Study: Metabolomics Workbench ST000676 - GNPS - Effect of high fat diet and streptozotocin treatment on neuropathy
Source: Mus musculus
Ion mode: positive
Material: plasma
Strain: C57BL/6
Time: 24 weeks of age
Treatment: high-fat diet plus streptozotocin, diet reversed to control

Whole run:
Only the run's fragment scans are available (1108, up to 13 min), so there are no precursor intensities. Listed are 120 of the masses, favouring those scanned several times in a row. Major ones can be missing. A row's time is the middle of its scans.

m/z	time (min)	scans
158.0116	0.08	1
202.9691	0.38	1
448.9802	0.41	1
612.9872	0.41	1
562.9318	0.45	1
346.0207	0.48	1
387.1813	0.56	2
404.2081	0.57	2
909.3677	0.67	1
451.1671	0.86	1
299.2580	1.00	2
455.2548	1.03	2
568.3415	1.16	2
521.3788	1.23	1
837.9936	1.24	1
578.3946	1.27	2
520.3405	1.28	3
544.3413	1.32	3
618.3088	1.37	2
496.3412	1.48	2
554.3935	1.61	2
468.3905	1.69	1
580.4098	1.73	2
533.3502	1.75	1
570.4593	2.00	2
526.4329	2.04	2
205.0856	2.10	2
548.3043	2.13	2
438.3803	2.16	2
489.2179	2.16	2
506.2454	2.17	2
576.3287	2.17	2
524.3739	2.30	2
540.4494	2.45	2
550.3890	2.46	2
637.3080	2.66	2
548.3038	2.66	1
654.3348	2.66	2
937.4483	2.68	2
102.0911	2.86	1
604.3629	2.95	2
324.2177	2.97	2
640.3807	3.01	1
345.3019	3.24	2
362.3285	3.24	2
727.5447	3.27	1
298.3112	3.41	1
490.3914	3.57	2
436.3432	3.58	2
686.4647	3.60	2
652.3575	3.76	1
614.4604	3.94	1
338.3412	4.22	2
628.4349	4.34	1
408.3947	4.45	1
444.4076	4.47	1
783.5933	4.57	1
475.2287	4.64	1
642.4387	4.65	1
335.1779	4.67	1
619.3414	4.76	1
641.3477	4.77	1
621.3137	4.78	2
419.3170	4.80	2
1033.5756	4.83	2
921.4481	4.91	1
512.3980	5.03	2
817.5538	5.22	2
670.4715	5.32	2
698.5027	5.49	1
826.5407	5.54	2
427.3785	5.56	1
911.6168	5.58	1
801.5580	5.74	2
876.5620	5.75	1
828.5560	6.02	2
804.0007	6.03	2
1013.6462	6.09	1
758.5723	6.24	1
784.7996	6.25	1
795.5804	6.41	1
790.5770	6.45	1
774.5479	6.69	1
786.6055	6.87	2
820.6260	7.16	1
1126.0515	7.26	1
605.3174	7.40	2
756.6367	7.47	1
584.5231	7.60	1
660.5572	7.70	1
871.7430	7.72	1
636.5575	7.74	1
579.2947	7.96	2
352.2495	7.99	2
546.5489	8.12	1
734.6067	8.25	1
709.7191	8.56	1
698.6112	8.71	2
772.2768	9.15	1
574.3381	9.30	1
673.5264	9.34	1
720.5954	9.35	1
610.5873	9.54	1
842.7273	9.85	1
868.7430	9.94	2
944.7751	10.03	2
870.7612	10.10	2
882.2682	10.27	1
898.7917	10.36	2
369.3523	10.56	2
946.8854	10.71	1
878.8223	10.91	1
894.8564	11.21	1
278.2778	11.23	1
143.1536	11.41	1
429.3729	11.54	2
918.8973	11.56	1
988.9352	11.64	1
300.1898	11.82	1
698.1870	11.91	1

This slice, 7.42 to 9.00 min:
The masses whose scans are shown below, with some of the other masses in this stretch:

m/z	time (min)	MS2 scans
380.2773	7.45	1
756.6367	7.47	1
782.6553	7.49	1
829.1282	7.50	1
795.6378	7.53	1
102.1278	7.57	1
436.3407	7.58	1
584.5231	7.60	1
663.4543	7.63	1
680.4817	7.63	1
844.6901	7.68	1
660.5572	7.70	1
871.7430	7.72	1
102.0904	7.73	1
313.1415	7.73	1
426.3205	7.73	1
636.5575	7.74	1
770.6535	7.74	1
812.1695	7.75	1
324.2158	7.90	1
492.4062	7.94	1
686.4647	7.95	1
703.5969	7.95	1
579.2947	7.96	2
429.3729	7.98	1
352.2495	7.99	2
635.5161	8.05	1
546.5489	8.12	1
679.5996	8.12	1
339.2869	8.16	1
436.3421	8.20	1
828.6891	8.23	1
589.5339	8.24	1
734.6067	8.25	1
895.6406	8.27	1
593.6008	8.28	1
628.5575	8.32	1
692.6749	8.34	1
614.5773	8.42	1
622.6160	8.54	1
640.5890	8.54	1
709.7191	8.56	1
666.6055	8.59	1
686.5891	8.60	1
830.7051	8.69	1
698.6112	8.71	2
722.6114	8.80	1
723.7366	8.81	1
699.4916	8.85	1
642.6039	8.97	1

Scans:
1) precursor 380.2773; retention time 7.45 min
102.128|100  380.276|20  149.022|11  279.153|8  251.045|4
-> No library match. Formula candidates: C17H38N3O6+ 0.38. By mass alone: 102.128 C6H16N+.

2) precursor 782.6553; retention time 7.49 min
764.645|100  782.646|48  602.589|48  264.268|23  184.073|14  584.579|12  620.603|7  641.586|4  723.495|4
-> The ion is C46H88NO8+.

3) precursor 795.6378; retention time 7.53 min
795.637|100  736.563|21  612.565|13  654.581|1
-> C44H89N2NaO6P+; most likely C44H89N2O6P as [M+Na]+. No structure assigned. This scan alone may not settle the call. Confidence 0.88.
Assigned peaks:
- 736.563 C41H80NNaO6P+ (C3H9N lost)
- 795.637 precursor

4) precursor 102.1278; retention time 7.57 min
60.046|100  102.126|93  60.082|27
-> C6H16N+; most likely C6H15N as [M+H]+. No structure assigned.

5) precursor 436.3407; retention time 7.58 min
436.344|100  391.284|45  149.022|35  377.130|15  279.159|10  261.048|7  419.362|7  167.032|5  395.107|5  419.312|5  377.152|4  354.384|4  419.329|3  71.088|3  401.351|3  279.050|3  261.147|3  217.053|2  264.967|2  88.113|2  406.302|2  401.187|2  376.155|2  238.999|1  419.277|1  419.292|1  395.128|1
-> Tentative composition C26H46NO4+. This scan alone may not settle the call. Confidence 0.67.
Ranked candidates for C26H42O4 [M+NH4]+:
- Diisononyl phthalate, CC(C)CCCCCCOC(=O)c1ccccc1C(=O)OCCCCCCC(C)C, p=0.10
- Dinonyl phthalate, CCCCCCCCCOC(=O)c1ccccc1C(=O)OCCCCCCCCC, p=0.03
- Octyl decyl phthalate, CCCCCCCCCCOC(=O)c1ccccc1C(=O)OCCCCCCCC, p=0.03
- not listed, p=0.84
Assigned peaks:
- 149.022 C8H5O3+
- 167.032 C8H7O4+
- 279.159 C16H23O4+ (C10H23N lost)
- 391.284 C24H39O4+ (C2H7N lost)
- 419.312 C26H43O4+ (NH3 lost)
- 436.344 precursor

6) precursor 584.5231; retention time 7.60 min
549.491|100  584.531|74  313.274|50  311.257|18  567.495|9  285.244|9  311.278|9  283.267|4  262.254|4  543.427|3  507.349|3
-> [M+NH4]+ of C35H66O5. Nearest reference: DG 16:0_16:1; the fit is partial. Belongs to diacylglycerol.
Assigned peaks:
- 311.257 C19H35O3+
- 313.274 C19H37O3+
- 549.491 C35H65O4+ (H2O + NH3 lost)

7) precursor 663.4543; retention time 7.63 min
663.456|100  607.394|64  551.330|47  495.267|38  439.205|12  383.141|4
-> [M+H]+ of Tris(2,4-di-tert-butylphenyl)phosphate (C42H63O4P); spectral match. CC(C)(C)c1ccc(OP(=O)(Oc2ccc(C(C)(C)C)cc2C(C)(C)C)Oc2ccc(C(C)(C)C)cc2C(C)(C)C)c(C(C)(C)C)c1. Class: Organic acids and derivatives > Organic phosphoric acids and derivatives.
Assigned peaks:
- 383.141 C22H24O4P+
- 439.205 C26H32O4P+
- 495.267 C30H40O4P+ (C12H24 lost)
- 551.330 C34H48O4P+ (C8H16 lost)
- 607.394 C38H56O4P+ (C4H8 lost)
- 663.456 precursor

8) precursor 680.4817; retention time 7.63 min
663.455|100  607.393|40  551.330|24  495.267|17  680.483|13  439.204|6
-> Elutes with scan 7, and together they fit one molecule, C42H63O4P, as [M+H]+ there and [M+NH4]+ here. [M+NH4]+ of C42H63O4P; best candidate, uncertain: Tris(2,4-di-tert-butylphenyl)phosphate, CC(C)(C)c1ccc(OP(=O)(Oc2ccc(C(C)(C)C)cc2C(C)(C)C)Oc2ccc(C(C)(C)C)cc2C(C)(C)C)c(C(C)(C)C)c1. Confidence 0.61. Class: Organic phosphoric acids and derivatives.
Ranked candidates for C42H63O4P [M+NH4]+:
- Tris(2,4-di-tert-butylphenyl)phosphate, CC(C)(C)c1ccc(OP(=O)(Oc2ccc(C(C)(C)C)cc2C(C)(C)C)Oc2ccc(C(C)(C)C)cc2C(C)(C)C)c(C(C)(C)C)c1, p=0.61
- tris(3,5-ditert-butylphenyl) phosphate, CC(C)(C)c1cc(OP(=O)(Oc2cc(C(C)(C)C)cc(C(C)(C)C)c2)Oc2cc(C(C)(C)C)cc(C(C)(C)C)c2)cc(C(C)(C)C)c1, p=0.04
- not listed, p=0.35
Assigned peaks:
- 439.204 C26H32O4P+
- 495.267 C30H40O4P+ (C12H27N lost)
- 551.330 C34H48O4P+ (C8H19N lost)
- 607.393 C38H56O4P+ (C4H11N lost)
- 663.455 C42H64O4P+ (NH3 lost)
- 680.483 precursor

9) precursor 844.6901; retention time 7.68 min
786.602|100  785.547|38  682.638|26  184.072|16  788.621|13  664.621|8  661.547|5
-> The ion is C48H94NO10+. Confidence 0.96. Class: Sphingolipids. This scan alone may not settle the call.
Assigned peaks:
- 664.621 C42H82NO4+ (C6H12O6 lost)
- 682.638 C42H84NO5+ (C6H10O5 lost)
- 786.602 C44H84NO10+ (C4H10 lost)
- 788.621 C44H86NO10+ (C4H8 lost)

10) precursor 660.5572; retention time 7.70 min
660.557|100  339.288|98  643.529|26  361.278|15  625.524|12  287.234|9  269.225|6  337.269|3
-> C41H74NO5+; most likely C41H70O5 as [M+NH4]+. No structure assigned. Confidence 0.97.
Assigned peaks:
- 269.225 C20H29+
- 287.234 C20H31O+
- 339.288 C21H39O3+
- 643.529 C41H71O5+ (NH3 lost)
- 660.557 precursor

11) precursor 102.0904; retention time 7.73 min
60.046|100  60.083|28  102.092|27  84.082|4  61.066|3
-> Tentative composition C5H12NO+.

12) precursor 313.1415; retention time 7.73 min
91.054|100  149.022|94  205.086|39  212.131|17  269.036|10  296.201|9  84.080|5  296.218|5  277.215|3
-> Likely Benzyl butyl phthalate, CCCCOC(=O)c1ccccc1C(=O)OCc1ccccc1 or a close isomer (C19H20O4, [M+H]+). Confidence 0.71. Class: Benzene and substituted derivatives.
Assigned peaks:
- 91.054 C7H7+
- 149.022 C8H5O3+ (C11H16O lost)
- 205.086 C12H13O3+ (C7H8O lost)

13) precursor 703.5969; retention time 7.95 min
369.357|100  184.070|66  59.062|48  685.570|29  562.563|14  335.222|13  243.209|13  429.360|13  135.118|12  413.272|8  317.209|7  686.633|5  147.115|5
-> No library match. No confident formula. By mass alone: 135.118 C10H15+, 59.062 C2H7N2+.

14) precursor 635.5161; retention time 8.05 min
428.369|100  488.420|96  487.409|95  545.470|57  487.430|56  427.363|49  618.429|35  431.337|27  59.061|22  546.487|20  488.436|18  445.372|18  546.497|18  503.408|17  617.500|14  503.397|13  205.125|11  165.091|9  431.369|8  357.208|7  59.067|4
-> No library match. No confident formula. Precursor loses H2O to 617.500. By mass alone: 59.061 C2H7N2+.

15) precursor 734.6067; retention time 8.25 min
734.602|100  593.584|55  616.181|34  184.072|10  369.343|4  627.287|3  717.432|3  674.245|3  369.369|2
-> The ion is C41H85NO7P+. Confidence 0.98. Class: Glycerophospholipids.
Assigned peaks:
- 184.072 C5H15NO4P+
- 593.584 C39H77O3+ (C2H8NO4P lost)
- 734.602 precursor

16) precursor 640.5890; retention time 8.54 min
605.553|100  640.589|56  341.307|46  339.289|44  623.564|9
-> The ion is C39H78NO5+. Confidence 1.00. Class: Glycerolipids.
Assigned peaks:
- 339.289 C21H39O3+
- 605.553 C39H73O4+ (H2O + NH3 lost)
- 623.564 C39H75O5+ (NH3 lost)
- 640.589 precursor

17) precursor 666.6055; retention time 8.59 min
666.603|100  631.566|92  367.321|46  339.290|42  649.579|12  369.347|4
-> The ion is C41H80NO5+. Confidence 1.00. Class: Glycerolipids.
Assigned peaks:
- 367.321 C23H43O3+
- 631.566 C41H75O4+ (H2O + NH3 lost)
- 649.579 C41H77O5+ (NH3 lost)
- 666.603 precursor

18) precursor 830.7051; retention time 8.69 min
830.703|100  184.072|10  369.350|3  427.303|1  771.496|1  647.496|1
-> [M+H]+ of PC O-40:1, C48H96NO7P (rule-based lipid annotation).
Assigned peaks:
- 184.072 C5H15NO4P+
- 369.350 C27H45+
- 647.496 C36H72O7P+ (C12H25N lost)
- 830.703 precursor

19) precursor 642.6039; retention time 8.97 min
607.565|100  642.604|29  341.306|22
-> The ion is C39H80NO5+. Confidence 1.00. Class: Glycerolipids.
Assigned peaks:
- 607.565 C39H75O4+ (H2O + NH3 lost)
- 642.604 precursor

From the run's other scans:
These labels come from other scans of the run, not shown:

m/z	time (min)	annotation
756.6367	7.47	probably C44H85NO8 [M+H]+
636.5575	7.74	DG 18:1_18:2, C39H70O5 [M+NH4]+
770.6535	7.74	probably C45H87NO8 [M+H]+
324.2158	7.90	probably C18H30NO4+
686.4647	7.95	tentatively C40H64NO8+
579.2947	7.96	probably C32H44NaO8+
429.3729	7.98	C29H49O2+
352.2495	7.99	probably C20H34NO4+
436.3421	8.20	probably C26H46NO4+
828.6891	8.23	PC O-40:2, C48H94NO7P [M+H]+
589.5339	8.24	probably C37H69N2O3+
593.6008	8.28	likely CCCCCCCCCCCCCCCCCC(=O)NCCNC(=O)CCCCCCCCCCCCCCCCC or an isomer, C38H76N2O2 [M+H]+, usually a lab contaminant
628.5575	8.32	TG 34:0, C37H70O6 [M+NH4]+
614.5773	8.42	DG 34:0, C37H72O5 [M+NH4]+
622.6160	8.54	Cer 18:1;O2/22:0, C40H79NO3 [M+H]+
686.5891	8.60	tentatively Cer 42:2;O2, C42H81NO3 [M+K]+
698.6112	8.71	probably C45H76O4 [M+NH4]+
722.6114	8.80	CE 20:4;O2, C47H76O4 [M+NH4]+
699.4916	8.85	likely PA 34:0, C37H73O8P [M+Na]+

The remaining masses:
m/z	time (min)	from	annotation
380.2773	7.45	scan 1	unassigned
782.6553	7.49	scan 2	probably C46H88NO8+
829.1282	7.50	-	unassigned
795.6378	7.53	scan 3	probably C44H89N2O6P [M+Na]+
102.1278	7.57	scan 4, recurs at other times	probably C6H15N [M+H]+ (perhaps background, or a peak's tail)
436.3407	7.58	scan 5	tentatively C26H46NO4+
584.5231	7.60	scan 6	tentatively DG 16:0_16:1 or an isomer, C35H66O5 [M+NH4]+
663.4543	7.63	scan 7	putatively Tris(2,4-di-tert-butylphenyl)phosphate, C42H63O4P [M+H]+, usually a lab contaminant
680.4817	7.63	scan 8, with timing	probably [M+NH4]+ of the molecule that gives 663.4543 (putatively Tris(2,4-di-tert-butylphenyl)phosphate), usually a lab contaminant
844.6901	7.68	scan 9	probably C48H94NO10+
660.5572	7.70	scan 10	probably C41H70O5 [M+NH4]+
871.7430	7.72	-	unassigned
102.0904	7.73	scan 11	tentatively C5H12NO+
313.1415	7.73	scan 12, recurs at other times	likely Benzyl butyl phthalate or an isomer, C19H20O4 [M+H]+, usually a lab contaminant (perhaps background, or a peak's tail)
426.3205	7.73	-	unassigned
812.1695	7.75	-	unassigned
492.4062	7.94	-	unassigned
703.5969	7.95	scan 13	unassigned
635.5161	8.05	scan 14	unassigned
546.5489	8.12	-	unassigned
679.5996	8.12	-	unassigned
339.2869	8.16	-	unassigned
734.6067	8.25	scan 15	C41H85NO7P+
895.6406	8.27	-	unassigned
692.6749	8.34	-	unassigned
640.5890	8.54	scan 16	C39H78NO5+
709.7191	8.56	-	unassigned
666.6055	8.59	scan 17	C41H80NO5+
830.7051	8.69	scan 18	PC O-40:1, C48H96NO7P [M+H]+
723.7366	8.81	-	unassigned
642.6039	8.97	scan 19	C39H80NO5+

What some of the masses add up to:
- At 7.63 min, 2 masses probably come from one molecule, putatively Tris(2,4-di-tert-butylphenyl)phosphate (C42H63O4P), usually a lab contaminant: 663.4543 [M+H]+ and 680.4817 [M+NH4]+.